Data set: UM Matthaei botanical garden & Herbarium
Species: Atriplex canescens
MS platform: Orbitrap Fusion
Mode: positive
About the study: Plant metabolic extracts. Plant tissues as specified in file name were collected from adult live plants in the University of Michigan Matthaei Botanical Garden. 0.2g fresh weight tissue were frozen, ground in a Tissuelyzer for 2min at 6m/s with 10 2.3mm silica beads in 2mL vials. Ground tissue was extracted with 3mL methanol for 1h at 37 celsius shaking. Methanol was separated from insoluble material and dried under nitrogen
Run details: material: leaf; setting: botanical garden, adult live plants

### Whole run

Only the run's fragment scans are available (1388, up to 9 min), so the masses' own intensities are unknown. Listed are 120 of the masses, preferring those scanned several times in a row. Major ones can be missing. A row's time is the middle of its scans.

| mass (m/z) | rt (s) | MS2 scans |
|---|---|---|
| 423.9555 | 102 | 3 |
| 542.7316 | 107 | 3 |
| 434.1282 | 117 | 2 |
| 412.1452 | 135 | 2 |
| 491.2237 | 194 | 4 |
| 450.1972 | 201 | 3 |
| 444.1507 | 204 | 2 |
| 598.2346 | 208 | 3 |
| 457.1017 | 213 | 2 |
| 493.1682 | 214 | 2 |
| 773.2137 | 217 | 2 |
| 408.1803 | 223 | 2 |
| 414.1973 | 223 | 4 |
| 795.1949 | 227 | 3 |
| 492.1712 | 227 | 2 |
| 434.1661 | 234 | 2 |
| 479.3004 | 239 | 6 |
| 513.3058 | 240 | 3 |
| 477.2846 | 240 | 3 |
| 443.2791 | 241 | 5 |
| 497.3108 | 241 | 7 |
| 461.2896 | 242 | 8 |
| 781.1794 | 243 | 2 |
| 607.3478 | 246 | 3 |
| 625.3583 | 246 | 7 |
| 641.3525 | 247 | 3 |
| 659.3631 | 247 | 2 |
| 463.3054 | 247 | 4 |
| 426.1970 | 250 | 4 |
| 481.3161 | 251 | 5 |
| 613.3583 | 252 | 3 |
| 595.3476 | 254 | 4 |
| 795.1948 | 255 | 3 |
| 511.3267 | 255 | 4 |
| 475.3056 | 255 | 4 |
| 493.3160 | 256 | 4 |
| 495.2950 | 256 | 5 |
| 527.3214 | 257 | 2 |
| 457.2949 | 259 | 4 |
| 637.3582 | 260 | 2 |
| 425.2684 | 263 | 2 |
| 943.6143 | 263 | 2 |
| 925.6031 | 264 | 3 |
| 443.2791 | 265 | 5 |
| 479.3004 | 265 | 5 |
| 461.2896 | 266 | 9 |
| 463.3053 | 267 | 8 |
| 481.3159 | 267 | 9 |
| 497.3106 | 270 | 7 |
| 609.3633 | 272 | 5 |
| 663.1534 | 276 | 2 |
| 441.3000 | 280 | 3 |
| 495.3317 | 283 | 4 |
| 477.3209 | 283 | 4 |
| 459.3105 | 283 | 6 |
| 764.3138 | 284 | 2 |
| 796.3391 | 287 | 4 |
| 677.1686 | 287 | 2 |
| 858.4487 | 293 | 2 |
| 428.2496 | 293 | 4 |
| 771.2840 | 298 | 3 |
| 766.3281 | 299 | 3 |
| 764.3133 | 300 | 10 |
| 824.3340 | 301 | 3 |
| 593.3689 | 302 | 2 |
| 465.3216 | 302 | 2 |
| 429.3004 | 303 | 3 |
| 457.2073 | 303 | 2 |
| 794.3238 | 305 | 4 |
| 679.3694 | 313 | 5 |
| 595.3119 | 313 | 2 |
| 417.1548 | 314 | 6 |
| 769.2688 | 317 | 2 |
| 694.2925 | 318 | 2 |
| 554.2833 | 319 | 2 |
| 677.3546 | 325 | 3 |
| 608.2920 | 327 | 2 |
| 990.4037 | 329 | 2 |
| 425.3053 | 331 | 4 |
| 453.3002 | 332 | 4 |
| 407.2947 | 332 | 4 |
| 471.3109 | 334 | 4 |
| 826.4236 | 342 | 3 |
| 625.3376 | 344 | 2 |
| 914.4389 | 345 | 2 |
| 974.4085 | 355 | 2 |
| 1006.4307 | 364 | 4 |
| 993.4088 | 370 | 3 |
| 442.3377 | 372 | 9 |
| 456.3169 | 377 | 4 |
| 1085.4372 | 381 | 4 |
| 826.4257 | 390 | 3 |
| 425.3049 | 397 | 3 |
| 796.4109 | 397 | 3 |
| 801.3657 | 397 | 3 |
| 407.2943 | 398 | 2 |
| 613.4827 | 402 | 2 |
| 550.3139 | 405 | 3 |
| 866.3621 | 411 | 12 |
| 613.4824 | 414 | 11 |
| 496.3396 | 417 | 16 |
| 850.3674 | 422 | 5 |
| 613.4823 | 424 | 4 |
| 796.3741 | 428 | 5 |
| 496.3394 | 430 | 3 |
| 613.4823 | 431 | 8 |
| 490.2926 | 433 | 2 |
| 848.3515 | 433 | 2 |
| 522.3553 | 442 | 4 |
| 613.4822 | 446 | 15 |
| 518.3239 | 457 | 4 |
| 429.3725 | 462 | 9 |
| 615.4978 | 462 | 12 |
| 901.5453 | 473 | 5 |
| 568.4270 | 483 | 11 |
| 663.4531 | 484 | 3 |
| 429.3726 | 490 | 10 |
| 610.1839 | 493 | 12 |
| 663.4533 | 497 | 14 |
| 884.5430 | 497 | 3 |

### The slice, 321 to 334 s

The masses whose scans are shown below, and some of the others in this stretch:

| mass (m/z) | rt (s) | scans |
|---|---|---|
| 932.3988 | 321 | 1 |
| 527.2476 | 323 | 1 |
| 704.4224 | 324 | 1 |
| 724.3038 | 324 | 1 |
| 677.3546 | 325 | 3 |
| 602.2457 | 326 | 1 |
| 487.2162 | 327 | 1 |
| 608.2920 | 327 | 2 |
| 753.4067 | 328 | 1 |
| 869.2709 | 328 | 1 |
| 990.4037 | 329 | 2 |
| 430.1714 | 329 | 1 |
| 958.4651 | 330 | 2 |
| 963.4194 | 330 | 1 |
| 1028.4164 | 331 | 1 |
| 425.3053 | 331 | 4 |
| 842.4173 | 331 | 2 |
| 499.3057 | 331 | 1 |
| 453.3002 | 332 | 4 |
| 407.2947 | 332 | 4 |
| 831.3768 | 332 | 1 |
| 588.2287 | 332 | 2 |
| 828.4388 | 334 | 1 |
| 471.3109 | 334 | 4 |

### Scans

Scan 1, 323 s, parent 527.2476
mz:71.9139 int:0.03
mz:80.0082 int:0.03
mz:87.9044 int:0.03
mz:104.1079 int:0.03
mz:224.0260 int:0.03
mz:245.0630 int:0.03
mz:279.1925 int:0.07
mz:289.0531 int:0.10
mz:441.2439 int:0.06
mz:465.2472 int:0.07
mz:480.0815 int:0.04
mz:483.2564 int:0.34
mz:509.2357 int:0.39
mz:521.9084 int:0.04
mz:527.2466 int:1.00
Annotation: Ion C24H40NaO11+, likely [M+Na]+ of C24H40O11; structure open.
Fragment ions: 245.0630 = C8H14NaO7+; 279.1925 = C15H28NaO3+; 289.0531 = C9H14NaO9+; 465.2472 = C23H38NaO8+ (CH2O3 lost); 483.2564 = C23H40NaO9+ (CO2 lost); 509.2357 = C24H38NaO10+ (H2O lost); 527.2466 = C24H40NaO11+ (precursor)

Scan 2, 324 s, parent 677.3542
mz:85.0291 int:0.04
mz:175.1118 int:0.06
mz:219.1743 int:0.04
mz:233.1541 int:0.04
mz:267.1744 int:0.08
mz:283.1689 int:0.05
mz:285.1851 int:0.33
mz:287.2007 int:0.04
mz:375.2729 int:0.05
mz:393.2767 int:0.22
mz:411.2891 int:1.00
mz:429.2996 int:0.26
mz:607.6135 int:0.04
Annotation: Best ion formula, uncertain: C36H53O12+.
Fragment ions: 85.0291 = C4H5O2+; 175.1118 = C12H15O+; 219.1743 = C15H23O+; 233.1541 = C15H21O2+; 267.1744 = C19H23O+; 283.1689 = C19H23O2+; 285.1851 = C19H25O2+; 287.2007 = C19H27O2+; 375.2729 = C20H39O6+; 411.2891 = C27H39O3+; 429.2996 = C27H41O4+

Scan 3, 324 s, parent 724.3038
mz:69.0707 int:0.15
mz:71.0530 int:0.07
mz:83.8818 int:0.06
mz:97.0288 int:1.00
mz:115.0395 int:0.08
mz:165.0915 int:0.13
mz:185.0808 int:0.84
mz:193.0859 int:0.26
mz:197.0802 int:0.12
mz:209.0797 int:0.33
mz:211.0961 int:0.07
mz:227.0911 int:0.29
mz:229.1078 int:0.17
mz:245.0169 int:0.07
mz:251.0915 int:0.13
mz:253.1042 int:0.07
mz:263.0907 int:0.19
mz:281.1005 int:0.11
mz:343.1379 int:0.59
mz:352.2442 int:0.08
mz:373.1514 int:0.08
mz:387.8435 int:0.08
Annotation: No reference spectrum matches. No confident formula. By mass alone: 115.0395 C5H7O3+, 97.0288 C5H5O2+, 69.0707 C5H9+.

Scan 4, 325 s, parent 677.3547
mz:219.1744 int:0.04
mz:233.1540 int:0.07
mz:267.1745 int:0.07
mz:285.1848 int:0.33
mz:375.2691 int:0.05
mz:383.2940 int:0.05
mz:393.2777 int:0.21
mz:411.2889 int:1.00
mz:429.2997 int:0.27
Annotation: Best ion formula, uncertain: C36H53O12+.
Fragment ions: 219.1744 = C15H23O+; 233.1540 = C15H21O2+; 267.1745 = C19H23O+; 285.1848 = C19H25O2+; 375.2691 = C27H35O+; 383.2940 = C26H39O2+; 393.2777 = C27H37O2+; 411.2889 = C27H39O3+; 429.2997 = C27H41O4+

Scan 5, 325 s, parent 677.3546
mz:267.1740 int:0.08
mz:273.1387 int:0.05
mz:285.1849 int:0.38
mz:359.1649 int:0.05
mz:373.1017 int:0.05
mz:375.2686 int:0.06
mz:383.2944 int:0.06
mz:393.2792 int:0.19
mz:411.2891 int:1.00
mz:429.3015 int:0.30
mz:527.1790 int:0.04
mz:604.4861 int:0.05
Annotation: Best ion formula, uncertain: C36H53O12+. Class: Steroids and steroid derivatives.
Fragment ions: 267.1740 = C19H23O+; 285.1849 = C19H25O2+; 359.1649 = C24H23O3+; 375.2686 = C27H35O+; 383.2944 = C26H39O2+; 393.2792 = C27H37O2+; 411.2891 = C27H39O3+; 429.3015 = C27H41O4+

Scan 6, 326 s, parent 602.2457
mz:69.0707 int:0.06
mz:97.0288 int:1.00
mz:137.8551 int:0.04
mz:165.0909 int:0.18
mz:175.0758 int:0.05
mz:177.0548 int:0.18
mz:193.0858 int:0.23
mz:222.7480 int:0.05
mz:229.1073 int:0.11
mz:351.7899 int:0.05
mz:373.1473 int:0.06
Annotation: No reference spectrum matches. Ranked ion formulas (unconfirmed): C27H40NO14+, score 0.61. If right, neutral C27H36O14, [M+NH4]+. Under C27H40NO14+: peaks explained: 229.1073 C11H17O5+, 193.0858 C11H13O3+, 177.0548 C10H9O3+, 175.0758 C11H11O2+, 165.0909 C10H13O2+, 97.0288 C5H5O2+, 69.0707 C5H9+.

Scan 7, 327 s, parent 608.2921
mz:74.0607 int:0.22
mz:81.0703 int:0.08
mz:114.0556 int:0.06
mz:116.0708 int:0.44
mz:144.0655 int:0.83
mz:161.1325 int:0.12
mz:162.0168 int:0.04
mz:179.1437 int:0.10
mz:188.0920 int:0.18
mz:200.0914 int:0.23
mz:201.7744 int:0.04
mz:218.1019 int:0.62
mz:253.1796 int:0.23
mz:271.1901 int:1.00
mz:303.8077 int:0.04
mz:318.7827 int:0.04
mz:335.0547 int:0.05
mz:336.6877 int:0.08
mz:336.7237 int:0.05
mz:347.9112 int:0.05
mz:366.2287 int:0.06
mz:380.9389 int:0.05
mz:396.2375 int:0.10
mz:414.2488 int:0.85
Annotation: Best ion formula, uncertain: C27H46NO14+. A better scan would help confirm this.
Fragment ions: 81.0703 = C6H9+; 161.1325 = C12H17+; 179.1437 = C12H19O+; 188.0920 = C8H14NO4+; 200.0914 = C9H14NO4+; 218.1019 = C9H16NO5+; 253.1796 = C15H25O3+; 271.1901 = C15H27O4+; 366.2287 = C20H32NO5+; 396.2375 = C21H34NO6+; 414.2488 = C21H36NO7+ (C6H10O7 lost)

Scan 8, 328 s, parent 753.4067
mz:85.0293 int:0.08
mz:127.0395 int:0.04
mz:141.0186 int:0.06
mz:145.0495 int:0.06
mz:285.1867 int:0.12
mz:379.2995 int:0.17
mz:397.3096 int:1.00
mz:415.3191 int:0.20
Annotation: Ion formula C39H61O14+; adduct and structure open.
Fragment ions: 85.0293 = C4H5O2+; 127.0395 = C6H7O3+; 141.0186 = C6H5O4+; 145.0495 = C6H9O4+; 285.1867 = C19H25O2+; 379.2995 = C27H39O+; 397.3096 = C27H41O2+; 415.3191 = C27H43O3+

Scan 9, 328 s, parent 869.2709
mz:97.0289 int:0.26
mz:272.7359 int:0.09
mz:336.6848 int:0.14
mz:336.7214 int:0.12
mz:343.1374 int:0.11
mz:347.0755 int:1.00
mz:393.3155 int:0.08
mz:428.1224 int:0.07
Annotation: Best ion formula, uncertain: C39H49O22+.
Fragment ions: 97.0289 = C5H5O2+; 343.1374 = C16H23O8+; 347.0755 = C17H15O8+; 393.3155 = C28H41O+

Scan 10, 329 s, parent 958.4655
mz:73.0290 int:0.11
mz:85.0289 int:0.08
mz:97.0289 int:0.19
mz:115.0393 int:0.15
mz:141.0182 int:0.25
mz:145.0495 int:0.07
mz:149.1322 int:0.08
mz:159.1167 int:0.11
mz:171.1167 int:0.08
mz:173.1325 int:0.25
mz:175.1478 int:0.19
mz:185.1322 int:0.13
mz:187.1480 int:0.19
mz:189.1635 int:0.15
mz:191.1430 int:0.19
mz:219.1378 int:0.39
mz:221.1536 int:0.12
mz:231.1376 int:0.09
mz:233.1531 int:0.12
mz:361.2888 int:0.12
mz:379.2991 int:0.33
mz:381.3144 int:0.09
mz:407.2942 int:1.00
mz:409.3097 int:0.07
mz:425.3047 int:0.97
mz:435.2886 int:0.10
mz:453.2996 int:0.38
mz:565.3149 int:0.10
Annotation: Ion C46H72NO20+, likely [M+NH4]+ of C46H68O20; structure open.
Fragment ions: 73.0290 = C3H5O2+; 85.0289 = C4H5O2+; 97.0289 = C5H5O2+; 115.0393 = C5H7O3+; 141.0182 = C6H5O4+; 145.0495 = C6H9O4+; 149.1322 = C11H17+; 159.1167 = C12H15+; 171.1167 = C13H15+; 173.1325 = C13H17+; 175.1478 = C13H19+; 185.1322 = C14H17+; 187.1480 = C14H19+; 189.1635 = C14H21+; 191.1430 = C13H19O+; 219.1378 = C14H19O2+; 221.1536 = C14H21O2+; 231.1376 = C15H19O2+; 233.1531 = C15H21O2+; 361.2888 = C27H37+; 379.2991 = C27H39O+; 381.3144 = C27H41O+; 407.2942 = C28H39O2+; 409.3097 = C28H41O2+; 425.3047 = C28H41O3+; 435.2886 = C29H39O3+; 453.2996 = C29H41O4+; 565.3149 = C34H45O7+

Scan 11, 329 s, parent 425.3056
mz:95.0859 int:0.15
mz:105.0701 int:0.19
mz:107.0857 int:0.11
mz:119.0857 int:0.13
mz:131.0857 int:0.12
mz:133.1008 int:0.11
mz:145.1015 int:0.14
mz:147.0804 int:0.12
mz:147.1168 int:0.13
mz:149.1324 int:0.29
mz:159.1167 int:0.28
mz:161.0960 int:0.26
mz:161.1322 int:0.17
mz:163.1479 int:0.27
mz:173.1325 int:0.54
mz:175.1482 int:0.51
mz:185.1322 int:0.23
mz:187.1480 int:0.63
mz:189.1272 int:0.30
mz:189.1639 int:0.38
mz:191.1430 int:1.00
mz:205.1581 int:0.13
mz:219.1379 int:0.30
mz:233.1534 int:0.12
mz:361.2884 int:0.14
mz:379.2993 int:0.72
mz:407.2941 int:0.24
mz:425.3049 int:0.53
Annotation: Ion formula C28H41O3+; adduct and structure open.
Fragment ions: 95.0859 = C7H11+; 105.0701 = C8H9+; 107.0857 = C8H11+; 119.0857 = C9H11+; 131.0857 = C10H11+; 133.1008 = C10H13+; 145.1015 = C11H13+; 147.0804 = C10H11O+; 147.1168 = C11H15+; 149.1324 = C11H17+; 159.1167 = C12H15+; 161.0960 = C11H13O+; 161.1322 = C12H17+; 163.1479 = C12H19+; 173.1325 = C13H17+; 175.1482 = C13H19+; 185.1322 = C14H17+; 187.1480 = C14H19+; 189.1272 = C13H17O+; 189.1639 = C14H21+; 191.1430 = C13H19O+; 205.1581 = C14H21O+; 219.1379 = C14H19O2+; 233.1534 = C15H21O2+ (C13H20O lost); 361.2884 = C27H37+ (CH2O2 + H2O lost); 379.2993 = C27H39O+ (CH2O2 lost); 407.2941 = C28H39O2+ (H2O lost); 425.3049 = C28H41O3+ (precursor)

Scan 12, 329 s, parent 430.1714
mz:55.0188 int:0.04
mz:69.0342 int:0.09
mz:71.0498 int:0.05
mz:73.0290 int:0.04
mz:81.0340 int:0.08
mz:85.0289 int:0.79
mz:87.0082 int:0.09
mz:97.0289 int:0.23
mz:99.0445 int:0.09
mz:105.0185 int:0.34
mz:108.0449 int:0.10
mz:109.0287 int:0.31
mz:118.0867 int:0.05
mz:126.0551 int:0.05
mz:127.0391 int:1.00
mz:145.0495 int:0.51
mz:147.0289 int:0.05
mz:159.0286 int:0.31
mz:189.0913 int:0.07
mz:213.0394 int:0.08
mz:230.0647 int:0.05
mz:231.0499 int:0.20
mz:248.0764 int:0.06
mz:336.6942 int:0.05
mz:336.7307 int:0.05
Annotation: [M+NH4]+ of C19H24O10; a weak lead is C=CCc1ccc(OC2OC(COC(=O)CC(=O)O)C(O)C(O)C2O)c(OC)c1 or something close to it.
Fragment ions: 55.0188 = C3H3O+; 69.0342 = C4H5O+; 71.0498 = C4H7O+; 73.0290 = C3H5O2+; 81.0340 = C5H5O+; 85.0289 = C4H5O2+; 87.0082 = C3H3O3+; 97.0289 = C5H5O2+; 99.0445 = C5H7O2+; 105.0185 = C3H5O4+; 109.0287 = C6H5O2+; 127.0391 = C6H7O3+; 145.0495 = C6H9O4+; 147.0289 = C5H7O5+; 159.0286 = C6H7O5+; 189.0913 = C12H13O2+; 213.0394 = C9H9O6+; 231.0499 = C9H11O7+ (C10H17NO3 lost); 248.0764 = C9H14NO7+ (C10H14O3 lost)
Chance of each structure for C19H24O10 [M+NH4]+: 26% C=CCc1ccc(OC2OC(COC(=O)CC(=O)O)C(O)C(O)C2O)c(OC)c1; 74% something else

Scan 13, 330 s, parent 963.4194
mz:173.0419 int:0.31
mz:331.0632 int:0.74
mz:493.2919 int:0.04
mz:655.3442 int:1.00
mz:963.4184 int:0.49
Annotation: Appears at about the same time as scan 10, and together they fit one molecule, C46H68O20, as [M+NH4]+ there and [M+Na]+ here. So this ion is probably C46H68NaO20+.
Fragment ions: 173.0419 = C5H10NaO5+; 331.0632 = C11H16NaO10+; 655.3442 = C35H52NaO10+; 963.4184 = C46H68NaO20+ (precursor)

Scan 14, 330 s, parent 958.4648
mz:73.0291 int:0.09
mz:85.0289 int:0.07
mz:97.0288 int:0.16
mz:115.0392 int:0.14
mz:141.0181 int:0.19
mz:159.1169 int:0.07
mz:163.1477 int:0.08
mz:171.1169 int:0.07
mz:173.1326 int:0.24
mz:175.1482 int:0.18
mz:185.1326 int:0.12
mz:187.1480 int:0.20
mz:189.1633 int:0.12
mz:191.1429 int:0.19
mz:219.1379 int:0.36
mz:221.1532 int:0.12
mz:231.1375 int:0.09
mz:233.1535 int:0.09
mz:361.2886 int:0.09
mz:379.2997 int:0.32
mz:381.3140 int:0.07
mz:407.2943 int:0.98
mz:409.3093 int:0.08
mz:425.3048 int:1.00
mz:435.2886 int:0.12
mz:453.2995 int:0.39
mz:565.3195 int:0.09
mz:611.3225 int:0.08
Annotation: Ion C46H72NO20+, likely [M+NH4]+ of C46H68O20; structure open.
Fragment ions: 73.0291 = C3H5O2+; 85.0289 = C4H5O2+; 97.0288 = C5H5O2+; 115.0392 = C5H7O3+; 141.0181 = C6H5O4+; 159.1169 = C12H15+; 163.1477 = C12H19+; 171.1169 = C13H15+; 173.1326 = C13H17+; 175.1482 = C13H19+; 185.1326 = C14H17+; 187.1480 = C14H19+; 189.1633 = C14H21+; 191.1429 = C13H19O+; 219.1379 = C14H19O2+; 221.1532 = C14H21O2+; 231.1375 = C15H19O2+; 233.1535 = C15H21O2+; 361.2886 = C27H37+; 379.2997 = C27H39O+; 381.3140 = C27H41O+; 407.2943 = C28H39O2+; 409.3093 = C28H41O2+; 425.3048 = C28H41O3+; 435.2886 = C29H39O3+; 453.2995 = C29H41O4+; 611.3225 = C35H47O9+

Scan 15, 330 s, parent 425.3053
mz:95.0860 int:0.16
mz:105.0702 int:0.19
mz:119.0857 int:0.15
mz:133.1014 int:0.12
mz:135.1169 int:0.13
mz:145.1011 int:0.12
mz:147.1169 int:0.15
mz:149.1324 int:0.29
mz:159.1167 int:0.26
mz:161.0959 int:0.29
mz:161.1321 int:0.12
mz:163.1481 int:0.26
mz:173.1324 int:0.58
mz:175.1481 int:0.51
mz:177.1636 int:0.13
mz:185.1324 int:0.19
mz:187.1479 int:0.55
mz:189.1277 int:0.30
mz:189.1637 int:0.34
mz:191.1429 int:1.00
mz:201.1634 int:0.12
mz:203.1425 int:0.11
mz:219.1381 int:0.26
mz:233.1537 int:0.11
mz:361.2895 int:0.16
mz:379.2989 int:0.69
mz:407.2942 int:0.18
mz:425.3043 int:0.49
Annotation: Ion formula C28H41O3+; adduct and structure open.
Fragment ions: 95.0860 = C7H11+; 105.0702 = C8H9+; 119.0857 = C9H11+; 133.1014 = C10H13+; 135.1169 = C10H15+; 145.1011 = C11H13+; 147.1169 = C11H15+; 149.1324 = C11H17+; 159.1167 = C12H15+; 161.0959 = C11H13O+; 161.1321 = C12H17+; 163.1481 = C12H19+; 173.1324 = C13H17+; 175.1481 = C13H19+; 177.1636 = C13H21+; 185.1324 = C14H17+; 187.1479 = C14H19+; 189.1277 = C13H17O+; 189.1637 = C14H21+; 191.1429 = C13H19O+; 201.1634 = C15H21+; 203.1425 = C14H19O+; 219.1381 = C14H19O2+; 233.1537 = C15H21O2+ (C13H20O lost); 361.2895 = C27H37+ (CH2O2 + H2O lost); 379.2989 = C27H39O+ (CH2O2 lost); 407.2942 = C28H39O2+ (H2O lost); 425.3043 = C28H41O3+ (precursor)

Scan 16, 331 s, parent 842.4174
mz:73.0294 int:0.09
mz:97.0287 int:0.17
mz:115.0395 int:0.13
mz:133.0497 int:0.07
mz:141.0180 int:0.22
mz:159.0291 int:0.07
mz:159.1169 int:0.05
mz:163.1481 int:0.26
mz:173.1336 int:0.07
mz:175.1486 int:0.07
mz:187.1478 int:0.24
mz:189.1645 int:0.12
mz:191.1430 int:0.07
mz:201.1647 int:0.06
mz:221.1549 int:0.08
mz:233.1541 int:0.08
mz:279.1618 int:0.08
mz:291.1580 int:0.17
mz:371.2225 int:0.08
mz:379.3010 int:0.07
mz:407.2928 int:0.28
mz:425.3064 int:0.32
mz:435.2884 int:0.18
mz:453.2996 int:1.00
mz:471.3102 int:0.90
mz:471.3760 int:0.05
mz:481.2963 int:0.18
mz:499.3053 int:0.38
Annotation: Ion C41H64NO17+, likely [M+NH4]+ of C41H60O17; structure open.
Fragment ions: 73.0294 = C3H5O2+; 97.0287 = C5H5O2+; 115.0395 = C5H7O3+; 133.0497 = C5H9O4+; 141.0180 = C6H5O4+; 159.0291 = C6H7O5+; 159.1169 = C12H15+; 163.1481 = C12H19+; 173.1336 = C13H17+; 175.1486 = C13H19+; 187.1478 = C14H19+; 189.1645 = C14H21+; 191.1430 = C13H19O+; 201.1647 = C15H21+; 221.1549 = C14H21O2+; 233.1541 = C15H21O2+; 291.1580 = C17H23O4+; 371.2225 = C23H31O4+; 379.3010 = C27H39O+; 407.2928 = C28H39O2+; 425.3064 = C28H41O3+; 435.2884 = C29H39O3+; 453.2996 = C29H41O4+; 471.3102 = C29H43O5+; 481.2963 = C30H41O5+; 499.3053 = C30H43O6+

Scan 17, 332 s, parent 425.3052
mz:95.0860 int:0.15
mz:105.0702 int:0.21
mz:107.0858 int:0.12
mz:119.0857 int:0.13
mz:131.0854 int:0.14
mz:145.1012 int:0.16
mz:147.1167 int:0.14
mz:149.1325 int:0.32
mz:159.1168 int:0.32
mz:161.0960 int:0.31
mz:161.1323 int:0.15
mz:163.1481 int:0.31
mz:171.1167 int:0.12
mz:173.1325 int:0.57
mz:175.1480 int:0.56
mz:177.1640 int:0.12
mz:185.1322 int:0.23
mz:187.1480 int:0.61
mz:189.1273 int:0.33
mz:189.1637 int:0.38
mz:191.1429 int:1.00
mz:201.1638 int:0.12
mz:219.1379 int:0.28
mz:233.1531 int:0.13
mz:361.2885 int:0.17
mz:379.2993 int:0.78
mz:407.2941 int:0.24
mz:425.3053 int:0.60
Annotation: Ion formula C28H41O3+; adduct and structure open.
Fragment ions: 95.0860 = C7H11+; 105.0702 = C8H9+; 107.0858 = C8H11+; 119.0857 = C9H11+; 131.0854 = C10H11+; 145.1012 = C11H13+; 147.1167 = C11H15+; 149.1325 = C11H17+; 159.1168 = C12H15+; 161.0960 = C11H13O+; 161.1323 = C12H17+; 163.1481 = C12H19+; 171.1167 = C13H15+; 173.1325 = C13H17+; 175.1480 = C13H19+; 177.1640 = C13H21+; 185.1322 = C14H17+; 187.1480 = C14H19+; 189.1273 = C13H17O+; 189.1637 = C14H21+; 191.1429 = C13H19O+; 201.1638 = C15H21+; 219.1379 = C14H19O2+; 233.1531 = C15H21O2+ (C13H20O lost); 361.2885 = C27H37+ (CH2O2 + H2O lost); 379.2993 = C27H39O+ (CH2O2 lost); 407.2941 = C28H39O2+ (H2O lost); 425.3053 = C28H41O3+ (precursor)

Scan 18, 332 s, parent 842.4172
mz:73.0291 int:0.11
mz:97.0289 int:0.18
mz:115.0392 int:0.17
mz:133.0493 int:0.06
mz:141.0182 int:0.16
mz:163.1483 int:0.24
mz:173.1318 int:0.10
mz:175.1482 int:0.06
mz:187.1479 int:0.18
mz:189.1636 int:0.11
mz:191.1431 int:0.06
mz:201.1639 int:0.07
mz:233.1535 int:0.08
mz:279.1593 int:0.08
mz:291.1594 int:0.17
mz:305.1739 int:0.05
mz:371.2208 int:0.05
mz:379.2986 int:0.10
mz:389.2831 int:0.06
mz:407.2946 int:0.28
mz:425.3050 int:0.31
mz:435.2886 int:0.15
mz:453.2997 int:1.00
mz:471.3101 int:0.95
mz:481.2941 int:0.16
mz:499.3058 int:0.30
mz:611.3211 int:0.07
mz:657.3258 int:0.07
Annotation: Ion C41H64NO17+, likely [M+NH4]+ of C41H60O17; structure open.
Fragment ions: 73.0291 = C3H5O2+; 97.0289 = C5H5O2+; 115.0392 = C5H7O3+; 133.0493 = C5H9O4+; 141.0182 = C6H5O4+; 163.1483 = C12H19+; 173.1318 = C13H17+; 175.1482 = C13H19+; 187.1479 = C14H19+; 189.1636 = C14H21+; 191.1431 = C13H19O+; 201.1639 = C15H21+; 233.1535 = C15H21O2+; 279.1593 = C16H23O4+; 291.1594 = C17H23O4+; 305.1739 = C18H25O4+; 371.2208 = C23H31O4+; 379.2986 = C27H39O+; 389.2831 = C28H37O+; 407.2946 = C28H39O2+; 425.3050 = C28H41O3+; 435.2886 = C29H39O3+; 453.2997 = C29H41O4+; 471.3101 = C29H43O5+; 481.2941 = C30H41O5+; 499.3058 = C30H43O6+

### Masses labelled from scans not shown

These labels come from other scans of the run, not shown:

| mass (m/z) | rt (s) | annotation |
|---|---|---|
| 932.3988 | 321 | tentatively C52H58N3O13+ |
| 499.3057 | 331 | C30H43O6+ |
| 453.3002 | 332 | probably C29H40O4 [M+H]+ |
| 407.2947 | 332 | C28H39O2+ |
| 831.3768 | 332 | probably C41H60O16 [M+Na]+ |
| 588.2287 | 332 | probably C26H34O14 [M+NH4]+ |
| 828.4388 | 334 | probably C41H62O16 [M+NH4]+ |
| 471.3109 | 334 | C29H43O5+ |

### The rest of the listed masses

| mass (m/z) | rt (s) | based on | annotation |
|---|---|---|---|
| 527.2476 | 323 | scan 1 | probably C24H40O11 [M+Na]+ |
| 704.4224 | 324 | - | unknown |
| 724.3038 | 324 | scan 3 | unknown |
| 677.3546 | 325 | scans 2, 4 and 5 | tentatively C36H53O12+ |
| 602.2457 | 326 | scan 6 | unknown |
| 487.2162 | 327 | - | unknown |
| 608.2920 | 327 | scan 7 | tentatively C27H46NO14+ |
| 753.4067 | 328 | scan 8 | C39H61O14+ |
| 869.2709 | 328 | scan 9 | tentatively C39H49O22+ |
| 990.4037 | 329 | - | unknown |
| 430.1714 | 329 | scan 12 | tentatively C=CCc1ccc(OC2OC(COC(=O)CC(=O)O)C(O)C(O)C2O)c(OC)c1 or an isomer, C19H24O10 [M+NH4]+ |
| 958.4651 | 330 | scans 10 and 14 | probably C46H68O20 [M+NH4]+ |
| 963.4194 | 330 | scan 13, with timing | probably [M+Na]+ of the molecule that gives 958.4651 (C46H68O20) |
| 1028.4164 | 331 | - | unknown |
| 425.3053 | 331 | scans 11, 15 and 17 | C28H41O3+ |
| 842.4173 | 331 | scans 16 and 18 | probably C41H60O17 [M+NH4]+ |

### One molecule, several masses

- At 330 s, 2 masses probably come from one molecule, C46H68O20: 958.4651 [M+NH4]+ and 963.4194 [M+Na]+.